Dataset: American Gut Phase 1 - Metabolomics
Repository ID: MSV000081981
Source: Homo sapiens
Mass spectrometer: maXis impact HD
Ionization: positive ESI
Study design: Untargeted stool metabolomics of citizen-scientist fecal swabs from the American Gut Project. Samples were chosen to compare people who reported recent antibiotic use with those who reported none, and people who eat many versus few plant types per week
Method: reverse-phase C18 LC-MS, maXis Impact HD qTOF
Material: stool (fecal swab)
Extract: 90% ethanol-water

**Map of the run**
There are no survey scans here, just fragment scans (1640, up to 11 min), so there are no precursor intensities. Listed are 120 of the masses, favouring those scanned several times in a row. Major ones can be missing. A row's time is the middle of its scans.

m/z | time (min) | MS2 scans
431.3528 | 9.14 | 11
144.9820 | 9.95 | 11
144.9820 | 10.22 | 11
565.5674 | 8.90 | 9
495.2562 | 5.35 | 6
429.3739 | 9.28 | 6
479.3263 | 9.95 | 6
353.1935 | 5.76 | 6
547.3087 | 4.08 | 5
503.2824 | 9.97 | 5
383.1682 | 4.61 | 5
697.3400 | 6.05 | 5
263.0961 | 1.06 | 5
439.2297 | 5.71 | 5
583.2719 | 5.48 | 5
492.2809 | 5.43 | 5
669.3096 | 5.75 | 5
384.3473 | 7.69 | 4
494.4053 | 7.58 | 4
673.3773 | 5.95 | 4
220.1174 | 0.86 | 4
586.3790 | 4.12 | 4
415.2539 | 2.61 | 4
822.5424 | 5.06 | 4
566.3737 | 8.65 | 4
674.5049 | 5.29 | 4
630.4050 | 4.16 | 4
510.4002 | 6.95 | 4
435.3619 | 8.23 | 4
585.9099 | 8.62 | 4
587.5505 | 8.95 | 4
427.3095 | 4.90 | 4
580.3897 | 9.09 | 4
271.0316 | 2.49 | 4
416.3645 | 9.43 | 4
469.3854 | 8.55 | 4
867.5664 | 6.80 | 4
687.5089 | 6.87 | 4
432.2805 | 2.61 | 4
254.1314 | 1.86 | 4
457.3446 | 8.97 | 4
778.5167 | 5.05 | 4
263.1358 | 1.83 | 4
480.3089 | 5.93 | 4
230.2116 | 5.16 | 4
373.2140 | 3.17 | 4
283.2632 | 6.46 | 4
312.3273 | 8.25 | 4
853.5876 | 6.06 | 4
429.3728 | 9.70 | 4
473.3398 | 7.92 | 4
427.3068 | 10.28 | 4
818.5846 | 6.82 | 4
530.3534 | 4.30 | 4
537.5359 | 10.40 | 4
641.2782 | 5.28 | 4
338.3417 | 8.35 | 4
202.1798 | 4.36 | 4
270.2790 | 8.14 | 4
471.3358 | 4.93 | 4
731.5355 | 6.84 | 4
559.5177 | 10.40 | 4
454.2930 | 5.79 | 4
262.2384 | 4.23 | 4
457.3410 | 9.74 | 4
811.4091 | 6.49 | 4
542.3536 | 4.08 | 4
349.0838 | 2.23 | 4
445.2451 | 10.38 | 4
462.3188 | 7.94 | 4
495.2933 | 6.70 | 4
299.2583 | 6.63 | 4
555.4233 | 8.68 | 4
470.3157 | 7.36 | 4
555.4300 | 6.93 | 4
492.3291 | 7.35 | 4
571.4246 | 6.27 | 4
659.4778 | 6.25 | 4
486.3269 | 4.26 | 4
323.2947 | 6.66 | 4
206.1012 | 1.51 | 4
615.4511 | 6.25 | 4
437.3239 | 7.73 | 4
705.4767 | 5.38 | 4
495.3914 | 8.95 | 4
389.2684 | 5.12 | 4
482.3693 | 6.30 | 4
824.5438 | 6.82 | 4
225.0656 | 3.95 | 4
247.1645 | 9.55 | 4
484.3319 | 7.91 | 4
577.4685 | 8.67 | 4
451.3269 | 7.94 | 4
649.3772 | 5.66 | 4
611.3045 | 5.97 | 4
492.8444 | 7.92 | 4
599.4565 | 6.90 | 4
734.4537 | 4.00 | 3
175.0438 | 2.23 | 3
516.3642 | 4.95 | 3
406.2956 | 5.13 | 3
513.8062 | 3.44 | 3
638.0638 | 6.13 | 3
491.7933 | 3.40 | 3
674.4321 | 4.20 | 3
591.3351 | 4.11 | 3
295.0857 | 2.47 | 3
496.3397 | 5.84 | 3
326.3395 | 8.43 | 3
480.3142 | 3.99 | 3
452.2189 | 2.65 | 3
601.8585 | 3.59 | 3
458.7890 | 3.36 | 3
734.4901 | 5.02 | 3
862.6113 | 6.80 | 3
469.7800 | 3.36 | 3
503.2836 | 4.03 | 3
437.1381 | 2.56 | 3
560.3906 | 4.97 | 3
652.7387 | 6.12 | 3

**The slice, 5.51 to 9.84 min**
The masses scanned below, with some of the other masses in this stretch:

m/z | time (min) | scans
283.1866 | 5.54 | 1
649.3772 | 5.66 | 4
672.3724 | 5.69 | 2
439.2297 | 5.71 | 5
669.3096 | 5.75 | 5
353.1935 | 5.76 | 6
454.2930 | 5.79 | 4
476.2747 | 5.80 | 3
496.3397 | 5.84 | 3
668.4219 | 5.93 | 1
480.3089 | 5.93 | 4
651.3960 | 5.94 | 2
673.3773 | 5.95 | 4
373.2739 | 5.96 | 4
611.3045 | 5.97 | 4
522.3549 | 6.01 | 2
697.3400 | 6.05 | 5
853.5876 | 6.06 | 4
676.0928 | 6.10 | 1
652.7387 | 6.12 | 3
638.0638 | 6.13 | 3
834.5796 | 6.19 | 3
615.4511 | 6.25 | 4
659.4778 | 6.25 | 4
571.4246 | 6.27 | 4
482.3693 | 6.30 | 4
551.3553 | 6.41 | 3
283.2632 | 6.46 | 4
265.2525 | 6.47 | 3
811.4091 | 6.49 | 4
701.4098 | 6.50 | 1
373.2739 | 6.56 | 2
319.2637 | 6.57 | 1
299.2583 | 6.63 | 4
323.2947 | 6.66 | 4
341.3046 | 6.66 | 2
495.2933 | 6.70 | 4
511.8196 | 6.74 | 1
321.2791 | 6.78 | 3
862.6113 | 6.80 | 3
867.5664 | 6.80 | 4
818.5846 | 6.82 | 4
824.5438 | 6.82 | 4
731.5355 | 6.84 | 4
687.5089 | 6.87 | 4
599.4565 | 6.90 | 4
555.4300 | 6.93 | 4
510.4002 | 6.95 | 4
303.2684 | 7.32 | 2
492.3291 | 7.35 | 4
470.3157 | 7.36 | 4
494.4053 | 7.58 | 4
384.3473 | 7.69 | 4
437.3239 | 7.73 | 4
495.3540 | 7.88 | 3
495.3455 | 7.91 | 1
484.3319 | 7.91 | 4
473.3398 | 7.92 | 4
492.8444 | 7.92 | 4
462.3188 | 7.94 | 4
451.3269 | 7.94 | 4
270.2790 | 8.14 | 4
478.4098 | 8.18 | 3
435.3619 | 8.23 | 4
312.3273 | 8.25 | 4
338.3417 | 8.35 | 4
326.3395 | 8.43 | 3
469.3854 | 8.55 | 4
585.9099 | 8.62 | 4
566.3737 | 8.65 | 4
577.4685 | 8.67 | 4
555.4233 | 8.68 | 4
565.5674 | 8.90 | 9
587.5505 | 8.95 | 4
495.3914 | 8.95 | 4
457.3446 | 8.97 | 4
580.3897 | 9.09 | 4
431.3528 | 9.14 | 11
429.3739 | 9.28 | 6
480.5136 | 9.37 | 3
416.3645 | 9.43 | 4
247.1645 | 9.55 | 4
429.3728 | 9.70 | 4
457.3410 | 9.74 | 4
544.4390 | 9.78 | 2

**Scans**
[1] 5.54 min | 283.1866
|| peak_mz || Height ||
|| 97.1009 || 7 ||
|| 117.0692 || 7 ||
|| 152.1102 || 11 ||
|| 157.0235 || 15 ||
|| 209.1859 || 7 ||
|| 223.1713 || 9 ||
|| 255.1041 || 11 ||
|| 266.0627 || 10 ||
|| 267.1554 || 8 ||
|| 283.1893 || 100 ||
Best ion formula, uncertain: C14H28NaO4+. This scan alone may not settle the call.

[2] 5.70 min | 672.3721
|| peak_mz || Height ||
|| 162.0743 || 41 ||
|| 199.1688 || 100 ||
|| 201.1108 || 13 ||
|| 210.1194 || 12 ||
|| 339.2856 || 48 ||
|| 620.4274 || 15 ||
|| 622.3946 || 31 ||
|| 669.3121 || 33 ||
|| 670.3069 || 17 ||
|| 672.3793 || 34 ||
Formula: undetermined. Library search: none.

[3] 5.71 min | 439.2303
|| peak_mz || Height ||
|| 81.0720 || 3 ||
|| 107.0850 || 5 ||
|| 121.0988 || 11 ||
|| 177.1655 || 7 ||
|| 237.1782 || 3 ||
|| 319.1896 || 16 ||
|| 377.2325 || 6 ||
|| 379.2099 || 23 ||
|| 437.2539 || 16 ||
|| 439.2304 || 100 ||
Ion C21H36NaO8+, likely [M+Na]+ of C21H36O8; structure open. Likely class: Carboxylic acids and derivatives.
Peak assignments:
- 439.2304 precursor
- 319.1896 C19H27O4+
- 107.0850 C8H11+

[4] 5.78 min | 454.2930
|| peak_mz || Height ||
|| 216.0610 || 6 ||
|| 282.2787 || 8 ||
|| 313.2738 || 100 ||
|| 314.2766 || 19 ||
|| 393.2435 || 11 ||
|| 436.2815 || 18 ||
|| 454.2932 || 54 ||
Lipid: LPE 16:0 (C21H44NO7P, [M+H]+). Branching and the place of the chain on the backbone are not determined.
Peak assignments:
- 454.2932 precursor
- 436.2815 C21H43NO6P+ (loss of H2O)
- 313.2738 C19H37O3+
- 282.2787 C18H36NO+

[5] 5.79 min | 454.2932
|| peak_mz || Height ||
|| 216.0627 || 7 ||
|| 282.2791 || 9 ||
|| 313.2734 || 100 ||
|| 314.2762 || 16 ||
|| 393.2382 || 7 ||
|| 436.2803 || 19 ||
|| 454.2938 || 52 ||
[M+H]+ of LPE 16:0, C21H44NO7P (rule-based lipid annotation).
Peak assignments:
- 454.2938 precursor
- 436.2803 C21H43NO6P+ (loss of H2O)
- 393.2382 C19H38O6P+ (loss of C2H7NO)
- 313.2734 C19H37O3+
- 282.2791 C18H36NO+
- 216.0627 C5H15NO6P+

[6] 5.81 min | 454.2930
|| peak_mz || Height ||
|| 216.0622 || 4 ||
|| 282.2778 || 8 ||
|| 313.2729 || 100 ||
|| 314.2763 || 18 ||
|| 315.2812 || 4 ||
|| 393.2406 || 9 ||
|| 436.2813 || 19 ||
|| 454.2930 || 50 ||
[M+H]+ of LPE 16:0, C21H44NO7P (rule-based lipid annotation).
Peak assignments:
- 454.2930 precursor
- 436.2813 C21H43NO6P+ (loss of H2O)
- 393.2406 C19H38O6P+ (loss of C2H7NO)
- 313.2729 C19H37O3+
- 282.2778 C18H36NO+
- 216.0622 C5H15NO6P+

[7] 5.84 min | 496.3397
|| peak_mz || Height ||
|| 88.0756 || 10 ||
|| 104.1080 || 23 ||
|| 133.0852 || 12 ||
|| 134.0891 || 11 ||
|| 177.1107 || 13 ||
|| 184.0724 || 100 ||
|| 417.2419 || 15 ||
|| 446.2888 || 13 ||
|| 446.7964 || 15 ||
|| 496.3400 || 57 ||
Lipid: LPC 16:0 (C24H50NO7P, [M+H]+). The spectrum gives chain length, not branching or attachment site.
Peak assignments:
- 496.3400 precursor
- 184.0724 C5H15NO4P+
- 88.0756 C4H10NO+

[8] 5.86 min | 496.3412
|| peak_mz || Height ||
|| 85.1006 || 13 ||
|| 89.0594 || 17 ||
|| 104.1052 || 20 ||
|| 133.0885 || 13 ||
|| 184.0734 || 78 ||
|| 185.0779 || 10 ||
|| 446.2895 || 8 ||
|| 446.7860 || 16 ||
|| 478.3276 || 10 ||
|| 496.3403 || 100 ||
Composition C24H51NO7P+; not identified further. Likely class: Glycerophospholipids.
Peak assignments:
- 496.3403 precursor
- 478.3276 C24H49NO6P+ (loss of H2O)
- 184.0734 C5H15NO4P+
- 85.1006 C6H13+

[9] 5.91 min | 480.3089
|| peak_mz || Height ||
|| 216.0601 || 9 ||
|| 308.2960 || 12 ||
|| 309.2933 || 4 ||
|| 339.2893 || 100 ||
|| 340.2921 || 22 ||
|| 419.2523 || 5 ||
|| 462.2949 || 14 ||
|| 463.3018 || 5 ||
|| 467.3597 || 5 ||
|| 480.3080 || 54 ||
[M+H]+ of LPE 18:1, C23H46NO7P (rule-based lipid annotation).
Peak assignments:
- 480.3080 precursor
- 462.2949 C23H45NO6P+ (loss of H2O)
- 419.2523 C21H40O6P+ (loss of C2H7NO)
- 339.2893 C21H39O3+
- 308.2960 C20H38NO+

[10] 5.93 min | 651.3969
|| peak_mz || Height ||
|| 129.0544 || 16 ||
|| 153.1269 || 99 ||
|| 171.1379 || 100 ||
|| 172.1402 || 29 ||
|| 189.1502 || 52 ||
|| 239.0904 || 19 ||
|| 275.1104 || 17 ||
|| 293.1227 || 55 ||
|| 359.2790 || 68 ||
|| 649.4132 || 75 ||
Ion C32H59O13+, likely [M+H]+ of C32H58O13; structure open.
Chance of each structure for C32H58O13 [M+H]+:
- 0.18 Rha-Rha-C10-C10, CCCCCCCC(CC(=O)O)OC(=O)CC(CCCCCCC)OC1OC(C)C(O)C(O)C1OC1OC(C)C(O)C(O)C1O
- 0.07 CCCCCCCC(CC(=O)O)OC(=O)CC(CCCCCCC)OC1OC(C)C(O)C(OC2OC(C)C(O)C(O)C2O)C1O
- 0.75 other
Peak assignments:
- 359.2790 C20H39O5+
- 293.1227 C12H21O8+
- 275.1104 C12H19O7+
- 239.0904 C12H15O5+
- 171.1379 C10H19O2+
- 153.1269 C10H17O+
- 129.0544 C6H9O3+

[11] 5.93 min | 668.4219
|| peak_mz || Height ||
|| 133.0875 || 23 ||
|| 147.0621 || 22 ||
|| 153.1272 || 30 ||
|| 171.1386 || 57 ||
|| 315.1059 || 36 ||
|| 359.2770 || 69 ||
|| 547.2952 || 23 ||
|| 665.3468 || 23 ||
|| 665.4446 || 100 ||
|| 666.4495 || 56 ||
Appears at about the same time as scan 10, and together they fit one molecule, C32H58O13, as [M+H]+ there and [M+NH4]+ here. That would make the ion C32H62NO13+.

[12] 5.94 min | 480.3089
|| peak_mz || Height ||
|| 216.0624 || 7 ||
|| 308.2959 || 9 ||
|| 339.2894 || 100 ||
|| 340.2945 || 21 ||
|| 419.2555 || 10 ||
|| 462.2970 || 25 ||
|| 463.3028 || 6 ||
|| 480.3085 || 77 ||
Fragments are those of a lysophosphatidylethanolamine. Mass fits LPE 18:1, C23H46NO7P, as [M+H]+.
Peak assignments:
- 480.3085 precursor
- 462.2970 C23H45NO6P+ (loss of H2O)
- 419.2555 C21H40O6P+ (loss of C2H7NO)
- 339.2894 C21H39O3+
- 308.2959 C20H38NO+
- 216.0624 C5H15NO6P+

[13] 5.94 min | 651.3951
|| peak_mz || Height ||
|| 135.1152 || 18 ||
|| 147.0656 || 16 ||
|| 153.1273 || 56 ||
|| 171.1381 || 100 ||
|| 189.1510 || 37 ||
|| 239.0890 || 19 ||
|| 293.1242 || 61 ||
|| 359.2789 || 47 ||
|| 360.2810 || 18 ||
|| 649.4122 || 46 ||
Ion C32H59O13+, likely [M+H]+ of C32H58O13; structure open. This scan alone may not settle the call.
Chance of each structure for C32H58O13 [M+H]+:
- 0.17 Rha-Rha-C10-C10, CCCCCCCC(CC(=O)O)OC(=O)CC(CCCCCCC)OC1OC(C)C(O)C(O)C1OC1OC(C)C(O)C(O)C1O
- 0.06 CCCCCCCC(CC(=O)O)OC(=O)CC(CCCCCCC)OC1OC(C)C(O)C(OC2OC(C)C(O)C(O)C2O)C1O
- 0.77 other
Peak assignments:
- 359.2789 C20H39O5+
- 293.1242 C12H21O8+
- 171.1381 C10H19O2+
- 153.1273 C10H17O+
- 147.0656 C6H11O4+

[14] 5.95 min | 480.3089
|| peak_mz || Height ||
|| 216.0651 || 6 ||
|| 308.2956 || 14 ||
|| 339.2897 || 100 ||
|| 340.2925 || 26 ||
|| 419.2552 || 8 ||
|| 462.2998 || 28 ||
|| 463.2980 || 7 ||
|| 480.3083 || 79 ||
lysophosphatidylethanolamine; LPE 18:1; C23H46NO7P; [M+H]+. Double-bond position and branching are not determined.
Peak assignments:
- 480.3083 precursor
- 462.2998 C23H45NO6P+ (loss of H2O)
- 419.2552 C21H40O6P+ (loss of C2H7NO)
- 339.2897 C21H39O3+
- 308.2956 C20H38NO+

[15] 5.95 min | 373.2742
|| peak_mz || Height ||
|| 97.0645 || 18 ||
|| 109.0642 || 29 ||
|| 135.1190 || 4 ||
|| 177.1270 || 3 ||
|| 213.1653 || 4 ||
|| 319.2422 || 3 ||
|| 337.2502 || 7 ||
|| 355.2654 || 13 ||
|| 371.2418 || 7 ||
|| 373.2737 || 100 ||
Composition C24H37O3+; not identified further. Likely class: Steroids and steroid derivatives.
Chance of each structure for C24H36O3 [M+H]+:
- 0.10 CC(=O)OCC(C)C1CCC2C3CCC4=CC(=O)CCC4(C)C3CCC12C
- 0.05 CCC1CCC2C3C(C(C)C(=O)O)CC4=CC(=O)CCC4(C)C3CCC12C
- 0.05 CC(=O)C1CCC2(C)C3CCC4=CC(=O)CCC4(C)C3CCC12CCCO
- 0.04 CCC1CC2C3CCC4=CC(=O)CCC4(C)C3CCC2(C)C1CCC(=O)O
- 0.76 other
Peak assignments:
- 373.2737 precursor
- 337.2502 C24H33O+ (loss of 2 H2O)
- 319.2422 C24H31+ (loss of 3 H2O)
- 177.1270 C12H17O+
- 109.0642 C7H9O+
- 97.0645 C6H9O+

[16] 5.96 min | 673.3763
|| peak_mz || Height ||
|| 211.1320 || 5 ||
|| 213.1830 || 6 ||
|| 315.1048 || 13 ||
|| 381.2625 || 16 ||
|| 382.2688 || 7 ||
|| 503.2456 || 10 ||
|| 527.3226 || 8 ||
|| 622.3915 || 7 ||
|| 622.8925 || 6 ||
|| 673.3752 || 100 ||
Appears at about the same time as scan 10, and together they fit one molecule, C32H58O13, as [M+H]+ there and [M+Na]+ here. The ion is then C32H58NaO13+.
Chance of each structure for C32H58O13 [M+Na]+:
- 0.38 Rha-Rha-C10-C10, CCCCCCCC(CC(=O)O)OC(=O)CC(CCCCCCC)OC1OC(C)C(O)C(O)C1OC1OC(C)C(O)C(O)C1O
- 0.08 CCCCCCCC(CC(=O)O)OC(=O)CC(CCCCCCC)OC1OC(C)C(O)C(OC2OC(C)C(O)C(O)C2O)C1O
- 0.07 CCCCCC(C)C(CC(=O)O)OC(=O)CC(OC1OC(C)C(O)C(O)C1OC1OC(C)C(O)C(O)C1O)C(C)CCCCC
- 0.47 other
Peak assignments:
- 673.3752 precursor
- 527.3226 C28H47O9+
- 315.1048 C12H20NaO8+
- 211.1320 C12H19O3+

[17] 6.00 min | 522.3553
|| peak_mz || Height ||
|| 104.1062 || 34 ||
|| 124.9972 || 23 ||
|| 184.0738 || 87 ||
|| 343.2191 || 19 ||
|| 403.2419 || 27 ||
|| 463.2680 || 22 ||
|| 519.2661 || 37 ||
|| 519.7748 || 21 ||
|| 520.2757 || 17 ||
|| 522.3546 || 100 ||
Level 3: LPC 18:1 | C26H52NO7P | [M+H]+.
Peak assignments:
- 522.3546 precursor
- 184.0738 C5H15NO4P+
- 104.1062 C5H14NO+

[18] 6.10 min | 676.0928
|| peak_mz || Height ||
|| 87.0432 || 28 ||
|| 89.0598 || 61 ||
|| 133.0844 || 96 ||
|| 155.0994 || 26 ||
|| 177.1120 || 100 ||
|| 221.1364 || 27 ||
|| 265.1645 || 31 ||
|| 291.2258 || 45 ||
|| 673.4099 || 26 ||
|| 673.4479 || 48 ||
By mass alone: 89.0598 C4H9O2+, 87.0432 C4H7O2+. Commonly read as 89.0598 (polyethylene glycol unit), though other structures fit. Formula: undetermined. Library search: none.

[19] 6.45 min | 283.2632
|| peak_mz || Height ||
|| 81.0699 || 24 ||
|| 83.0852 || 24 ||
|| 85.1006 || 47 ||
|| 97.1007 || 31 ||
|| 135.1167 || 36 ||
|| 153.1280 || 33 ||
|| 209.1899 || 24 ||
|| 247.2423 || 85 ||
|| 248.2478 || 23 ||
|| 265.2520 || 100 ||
Composition C18H35O2+; not identified further.
Peak assignments:
- 265.2520 C18H33O+ (loss of H2O)
- 247.2423 C18H31+ (loss of 2 H2O)
- 209.1899 C14H25O+ (loss of C4H10O)
- 153.1280 C10H17O+
- 135.1167 C10H15+
- 97.1007 C7H13+
- 85.1006 C6H13+
- 83.0852 C6H11+
- 81.0699 C6H9+

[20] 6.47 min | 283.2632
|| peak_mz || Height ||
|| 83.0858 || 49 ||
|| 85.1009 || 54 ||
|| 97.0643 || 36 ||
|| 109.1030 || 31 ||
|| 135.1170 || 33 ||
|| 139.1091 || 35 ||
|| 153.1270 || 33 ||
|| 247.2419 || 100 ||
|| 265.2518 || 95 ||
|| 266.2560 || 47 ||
Composition C18H35O2+; not identified further.
Peak assignments:
- 265.2518 C18H33O+ (loss of H2O)
- 247.2419 C18H31+ (loss of 2 H2O)
- 153.1270 C10H17O+
- 135.1170 C10H15+
- 97.0643 C6H9O+
- 85.1009 C6H13+
- 83.0858 C6H11+

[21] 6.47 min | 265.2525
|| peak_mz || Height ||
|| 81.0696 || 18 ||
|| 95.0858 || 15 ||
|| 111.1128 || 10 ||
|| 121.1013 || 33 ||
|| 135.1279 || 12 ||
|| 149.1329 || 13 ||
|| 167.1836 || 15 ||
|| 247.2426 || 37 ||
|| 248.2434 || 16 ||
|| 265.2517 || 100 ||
Composition C18H33O+; not identified further. Likely class: Fatty Acyls.
Peak assignments:
- 265.2517 precursor
- 247.2426 C18H31+ (loss of H2O)
- 149.1329 C11H17+
- 121.1013 C9H13+
- 95.0858 C7H11+
- 81.0696 C6H9+

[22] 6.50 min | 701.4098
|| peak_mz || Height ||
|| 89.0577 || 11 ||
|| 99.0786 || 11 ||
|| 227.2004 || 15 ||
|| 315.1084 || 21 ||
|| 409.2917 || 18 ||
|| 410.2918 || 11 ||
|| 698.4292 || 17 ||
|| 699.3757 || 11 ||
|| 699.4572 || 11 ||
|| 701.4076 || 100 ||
Best ion formula, uncertain: C34H62NaO13+. This scan alone may not settle the call.

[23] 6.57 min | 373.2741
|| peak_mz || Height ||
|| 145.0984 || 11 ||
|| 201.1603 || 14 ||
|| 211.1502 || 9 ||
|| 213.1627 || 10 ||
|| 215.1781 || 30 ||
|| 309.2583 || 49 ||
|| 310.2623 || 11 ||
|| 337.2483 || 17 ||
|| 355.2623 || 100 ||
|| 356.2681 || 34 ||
Composition C24H37O3+; not identified further. Likely class: Steroids and steroid derivatives.
Peak assignments:
- 355.2623 C24H35O2+ (loss of H2O)
- 309.2583 C23H33+ (loss of CH2O2 + H2O)
- 215.1781 C16H23+
- 213.1627 C16H21+

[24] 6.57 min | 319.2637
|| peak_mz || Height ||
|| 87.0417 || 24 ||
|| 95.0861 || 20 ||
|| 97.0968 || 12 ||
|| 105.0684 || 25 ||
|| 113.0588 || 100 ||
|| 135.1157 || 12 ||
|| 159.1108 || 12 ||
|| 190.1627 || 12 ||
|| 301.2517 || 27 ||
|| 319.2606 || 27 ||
Composition C21H35O2+; not identified further.
Chance of each structure for C21H34O2 [M+H]+:
- 0.34 3alpha-hydroxy-5alpha-pregnan-20-one, CC(=O)C1CCC2C3CCC4CC(O)CCC4(C)C3CCC12C
- 0.11 CC(=O)C1CCC2C3CCC4CC(C)(O)CCC4C3CCC12C
- 0.08 CC1CC(=O)CC2CCC3C(CCC4(C)C3CCC4(C)O)C12C
- 0.47 other
Peak assignments:
- 319.2606 precursor
- 301.2517 C21H33O+ (loss of H2O)
- 135.1157 C10H15+
- 113.0588 C6H9O2+
- 95.0861 C7H11+

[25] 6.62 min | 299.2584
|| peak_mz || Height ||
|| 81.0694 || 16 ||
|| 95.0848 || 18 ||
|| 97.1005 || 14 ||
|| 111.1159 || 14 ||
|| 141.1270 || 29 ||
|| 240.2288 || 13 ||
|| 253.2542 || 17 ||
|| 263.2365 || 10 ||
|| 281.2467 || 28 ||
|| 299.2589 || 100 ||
Composition C18H35O3+; not identified further.
Peak assignments:
- 299.2589 precursor
- 281.2467 C18H33O2+ (loss of H2O)
- 263.2365 C18H31O+ (loss of 2 H2O)
- 141.1270 C9H17O+
- 111.1159 C8H15+
- 97.1005 C7H13+
- 95.0848 C7H11+
- 81.0694 C6H9+

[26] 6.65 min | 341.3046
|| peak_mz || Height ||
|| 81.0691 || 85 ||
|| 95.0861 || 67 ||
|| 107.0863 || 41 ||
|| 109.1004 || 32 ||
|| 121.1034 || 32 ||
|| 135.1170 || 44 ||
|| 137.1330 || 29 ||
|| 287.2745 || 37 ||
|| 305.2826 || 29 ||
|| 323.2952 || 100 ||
Composition C21H41O3+; not identified further.
Peak assignments:
- 323.2952 C21H39O2+ (loss of H2O)
- 305.2826 C21H37O+ (loss of 2 H2O)
- 287.2745 C21H35+ (loss of 3 H2O)
- 137.1330 C10H17+
- 135.1170 C10H15+
- 109.1004 C8H13+
- 107.0863 C8H11+
- 95.0861 C7H11+
- 81.0691 C6H9+

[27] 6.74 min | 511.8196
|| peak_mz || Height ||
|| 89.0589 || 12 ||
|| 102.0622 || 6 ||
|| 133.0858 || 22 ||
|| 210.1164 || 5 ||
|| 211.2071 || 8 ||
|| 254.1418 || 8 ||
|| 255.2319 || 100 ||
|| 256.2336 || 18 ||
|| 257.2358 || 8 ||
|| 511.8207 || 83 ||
By mass alone: 133.0858 C6H13O3+, 89.0589 C4H9O2+. Commonly read as 133.0858 (polyethylene glycol unit), though other structures fit. Formula: undetermined. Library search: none.

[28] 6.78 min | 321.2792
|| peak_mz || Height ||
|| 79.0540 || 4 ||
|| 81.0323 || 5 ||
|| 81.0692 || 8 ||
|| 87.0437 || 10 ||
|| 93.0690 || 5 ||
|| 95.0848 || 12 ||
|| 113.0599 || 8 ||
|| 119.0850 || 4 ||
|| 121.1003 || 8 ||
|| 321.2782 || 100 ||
Ion C21H37O2+, likely [M+H]+ of C21H36O2; structure open.
Peak assignments:
- 321.2782 precursor
- 121.1003 C9H13+
- 119.0850 C9H11+
- 113.0599 C6H9O2+
- 95.0848 C7H11+
- 93.0690 C7H9+
- 87.0437 C4H7O2+
- 81.0692 C6H9+
- 79.0540 C6H7+

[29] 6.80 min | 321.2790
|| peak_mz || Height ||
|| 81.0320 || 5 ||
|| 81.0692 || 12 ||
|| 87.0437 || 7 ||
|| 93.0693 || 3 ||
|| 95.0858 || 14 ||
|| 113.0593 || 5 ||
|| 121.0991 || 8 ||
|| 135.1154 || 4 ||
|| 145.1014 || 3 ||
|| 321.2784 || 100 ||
Composition C21H37O2+; not identified further.
Peak assignments:
- 321.2784 precursor
- 145.1014 C11H13+
- 113.0593 C6H9O2+
- 95.0858 C7H11+
- 93.0693 C7H9+
- 87.0437 C4H7O2+
- 81.0692 C6H9+

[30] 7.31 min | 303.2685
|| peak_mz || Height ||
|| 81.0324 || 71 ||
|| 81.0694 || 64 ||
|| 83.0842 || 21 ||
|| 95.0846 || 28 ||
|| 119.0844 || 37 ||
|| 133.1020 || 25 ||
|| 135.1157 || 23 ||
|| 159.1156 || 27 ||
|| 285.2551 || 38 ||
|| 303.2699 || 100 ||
Composition C21H35O+; not identified further.
Peak assignments:
- 303.2699 precursor
- 159.1156 C12H15+
- 135.1157 C10H15+
- 119.0844 C9H11+
- 95.0846 C7H11+
- 81.0694 C6H9+
- 81.0324 C5H5O+

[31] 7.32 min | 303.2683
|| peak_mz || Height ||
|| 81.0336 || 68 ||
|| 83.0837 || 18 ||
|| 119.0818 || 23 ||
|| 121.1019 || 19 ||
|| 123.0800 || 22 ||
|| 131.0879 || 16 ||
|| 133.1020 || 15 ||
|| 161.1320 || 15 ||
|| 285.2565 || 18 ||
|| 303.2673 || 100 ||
Composition C21H35O+; not identified further.
Chance of each structure for C21H34O [M+H]+:
- 0.11 2-[(8Z,11Z)-heptadeca-8,11-dienyl]furan, CCCCCC=CCC=CCCCCCCCc1ccco1
- 0.89 other
Peak assignments:
- 303.2673 precursor
- 285.2565 C21H33+ (loss of H2O)
- 161.1320 C12H17+
- 123.0800 C8H11O+
- 121.1019 C9H13+
- 81.0336 C5H5O+

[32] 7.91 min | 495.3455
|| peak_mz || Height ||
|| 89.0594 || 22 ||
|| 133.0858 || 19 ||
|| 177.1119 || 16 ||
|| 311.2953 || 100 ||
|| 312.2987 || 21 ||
Composition C30H48NaO4+; not identified further. Another ion of the same compound would help confirm this.
Peak assignments:
- 311.2953 C20H39O2+

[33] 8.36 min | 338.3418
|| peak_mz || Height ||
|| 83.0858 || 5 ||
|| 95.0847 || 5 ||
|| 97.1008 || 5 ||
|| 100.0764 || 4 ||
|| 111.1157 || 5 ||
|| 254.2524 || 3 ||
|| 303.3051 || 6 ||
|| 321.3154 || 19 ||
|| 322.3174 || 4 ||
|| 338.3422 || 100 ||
Ion C22H44NO+, likely [M+H]+ of C22H43NO; structure open. Likely class: Fatty Acyls.
Peak assignments:
- 338.3422 precursor
- 321.3154 C22H41O+ (loss of NH3)
- 303.3051 C22H39+ (loss of H2O + NH3)
- 111.1157 C8H15+
- 100.0764 C5H10NO+
- 97.1008 C7H13+
- 95.0847 C7H11+
- 83.0858 C6H11+

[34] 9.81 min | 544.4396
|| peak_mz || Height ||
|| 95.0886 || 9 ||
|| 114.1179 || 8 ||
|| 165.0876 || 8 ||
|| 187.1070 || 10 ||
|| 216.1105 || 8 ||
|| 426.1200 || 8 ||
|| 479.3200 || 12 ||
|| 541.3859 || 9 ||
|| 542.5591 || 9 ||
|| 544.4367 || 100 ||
Best ion formula, uncertain: C34H58NO4+. This scan alone may not settle the call.

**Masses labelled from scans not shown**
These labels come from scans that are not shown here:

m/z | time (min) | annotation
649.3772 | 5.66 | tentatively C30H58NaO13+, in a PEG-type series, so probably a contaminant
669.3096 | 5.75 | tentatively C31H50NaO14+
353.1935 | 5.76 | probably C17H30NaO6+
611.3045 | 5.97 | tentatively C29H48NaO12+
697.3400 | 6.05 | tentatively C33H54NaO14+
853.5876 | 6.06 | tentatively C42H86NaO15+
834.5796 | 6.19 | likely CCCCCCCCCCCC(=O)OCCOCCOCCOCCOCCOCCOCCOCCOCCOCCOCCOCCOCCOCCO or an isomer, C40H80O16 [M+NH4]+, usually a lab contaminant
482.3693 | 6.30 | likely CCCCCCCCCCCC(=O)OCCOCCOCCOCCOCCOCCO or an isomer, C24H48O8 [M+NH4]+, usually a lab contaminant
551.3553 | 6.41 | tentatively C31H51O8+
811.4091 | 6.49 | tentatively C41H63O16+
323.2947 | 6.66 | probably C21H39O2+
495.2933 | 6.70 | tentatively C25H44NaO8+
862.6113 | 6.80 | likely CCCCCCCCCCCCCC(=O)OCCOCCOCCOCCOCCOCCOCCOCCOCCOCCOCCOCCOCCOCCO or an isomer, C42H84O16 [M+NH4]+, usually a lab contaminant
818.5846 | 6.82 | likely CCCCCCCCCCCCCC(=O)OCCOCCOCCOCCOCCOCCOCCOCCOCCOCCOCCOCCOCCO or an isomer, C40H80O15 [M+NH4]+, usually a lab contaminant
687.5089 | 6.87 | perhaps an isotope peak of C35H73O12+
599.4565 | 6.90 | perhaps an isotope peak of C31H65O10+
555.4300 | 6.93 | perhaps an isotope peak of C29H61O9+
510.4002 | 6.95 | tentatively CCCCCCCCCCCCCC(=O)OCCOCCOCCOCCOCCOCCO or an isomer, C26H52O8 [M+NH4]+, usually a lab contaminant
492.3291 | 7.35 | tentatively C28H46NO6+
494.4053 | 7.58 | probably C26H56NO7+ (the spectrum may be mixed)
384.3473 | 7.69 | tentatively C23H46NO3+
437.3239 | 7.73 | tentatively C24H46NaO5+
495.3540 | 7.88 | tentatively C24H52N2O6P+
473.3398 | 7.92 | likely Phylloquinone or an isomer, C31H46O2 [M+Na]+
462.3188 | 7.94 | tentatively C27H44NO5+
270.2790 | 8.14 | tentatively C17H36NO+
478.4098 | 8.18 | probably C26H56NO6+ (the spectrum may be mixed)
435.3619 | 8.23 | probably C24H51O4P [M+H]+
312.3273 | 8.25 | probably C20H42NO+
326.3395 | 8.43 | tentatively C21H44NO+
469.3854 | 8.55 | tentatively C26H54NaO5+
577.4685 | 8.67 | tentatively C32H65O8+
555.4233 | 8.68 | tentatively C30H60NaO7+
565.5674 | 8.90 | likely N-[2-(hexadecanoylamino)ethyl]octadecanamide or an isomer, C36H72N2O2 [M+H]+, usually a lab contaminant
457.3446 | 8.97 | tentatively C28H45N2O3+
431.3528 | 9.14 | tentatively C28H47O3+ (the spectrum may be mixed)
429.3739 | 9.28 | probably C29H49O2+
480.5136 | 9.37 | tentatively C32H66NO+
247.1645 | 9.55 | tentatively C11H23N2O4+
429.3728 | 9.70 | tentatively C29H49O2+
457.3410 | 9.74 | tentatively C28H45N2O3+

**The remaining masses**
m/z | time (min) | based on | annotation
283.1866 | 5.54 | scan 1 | tentatively C14H28NaO4+
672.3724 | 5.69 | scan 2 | not assigned
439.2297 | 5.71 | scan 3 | probably C21H36O8 [M+Na]+
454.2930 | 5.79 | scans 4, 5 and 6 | LPE 16:0, C21H44NO7P [M+H]+
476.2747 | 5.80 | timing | probably [M+Na]+ of the molecule that gives 454.2930 (LPE 16:0)
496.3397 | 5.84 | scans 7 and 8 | LPC 16:0, C24H50NO7P [M+H]+
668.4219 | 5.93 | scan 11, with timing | probably [M+NH4]+ of the molecule that gives 651.3960 (C32H58O13)
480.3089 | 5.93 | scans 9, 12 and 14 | LPE 18:1, C23H46NO7P [M+H]+
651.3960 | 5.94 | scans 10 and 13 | probably C32H58O13 [M+H]+
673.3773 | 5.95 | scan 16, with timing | probably [M+Na]+ of the molecule that gives 651.3960 (C32H58O13)
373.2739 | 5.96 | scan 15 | C24H37O3+
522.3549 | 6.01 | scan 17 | LPC 18:1, C26H52NO7P [M+H]+
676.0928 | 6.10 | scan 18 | not assigned
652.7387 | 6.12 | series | likely a PEG-type polymer or detergent, in a series with steps of C2H4O
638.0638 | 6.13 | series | likely a PEG-type polymer or detergent, in a series with steps of C2H4O
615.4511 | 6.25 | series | likely a PEG-type polymer or detergent, in a series with steps of C2H4O
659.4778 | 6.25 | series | likely a PEG-type polymer or detergent, in a series with steps of C2H4O
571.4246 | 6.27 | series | likely a PEG-type polymer or detergent, in a series with steps of C2H4O
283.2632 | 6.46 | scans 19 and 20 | C18H35O2+
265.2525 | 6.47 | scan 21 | C18H33O+
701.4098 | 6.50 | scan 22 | tentatively C34H62NaO13+
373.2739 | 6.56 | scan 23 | C24H37O3+
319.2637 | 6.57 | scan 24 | C21H35O2+
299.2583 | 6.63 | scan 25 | C18H35O3+
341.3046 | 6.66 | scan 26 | C21H41O3+
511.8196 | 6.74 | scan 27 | not assigned
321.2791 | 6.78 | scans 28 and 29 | probably C21H36O2 [M+H]+
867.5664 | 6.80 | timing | probably [M+Na]+ of the molecule that gives 862.6113 (C42H84O16), usually a lab contaminant
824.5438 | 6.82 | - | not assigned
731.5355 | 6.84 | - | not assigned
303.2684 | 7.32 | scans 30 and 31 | C21H35O+
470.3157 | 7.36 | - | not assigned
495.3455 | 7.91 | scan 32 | probably C30H48NaO4+
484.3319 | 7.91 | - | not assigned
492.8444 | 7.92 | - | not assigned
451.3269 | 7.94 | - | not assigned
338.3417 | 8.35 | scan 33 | probably C22H43NO [M+H]+
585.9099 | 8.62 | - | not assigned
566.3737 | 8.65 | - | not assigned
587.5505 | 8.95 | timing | probably [M+Na]+ of the molecule that gives 565.5674 (likely N-[2-(hexadecanoylamino)ethyl]octadecanamide or an isomer), usually a lab contaminant
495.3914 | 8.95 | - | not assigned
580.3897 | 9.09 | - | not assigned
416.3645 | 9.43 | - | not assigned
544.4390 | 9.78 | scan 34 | tentatively C34H58NO4+

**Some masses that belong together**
- At 5.79 min, 2 masses probably come from one molecule, LPE 16:0 (C21H44NO7P): 454.2930 [M+H]+ and 476.2747 [M+Na]+.
- At 5.94 min, 3 masses probably come from one molecule, C32H58O13: 651.3960 [M+H]+, 673.3773 [M+Na]+ and 668.4219 [M+NH4]+.
- At 6.80 min, 2 masses probably come from one molecule, likely CCCCCCCCCCCCCC(=O)OCCOCCOCCOCCOCCOCCOCCOCCOCCOCCOCCOCCOCCOCCO or an isomer (C42H84O16), usually a lab contaminant: 862.6113 [M+NH4]+ and 867.5664 [M+Na]+.
- At 8.90 min, 2 masses probably come from one molecule, likely N-[2-(hexadecanoylamino)ethyl]octadecanamide or an isomer (C36H72N2O2), usually a lab contaminant: 565.5674 [M+H]+ and 587.5505 [M+Na]+.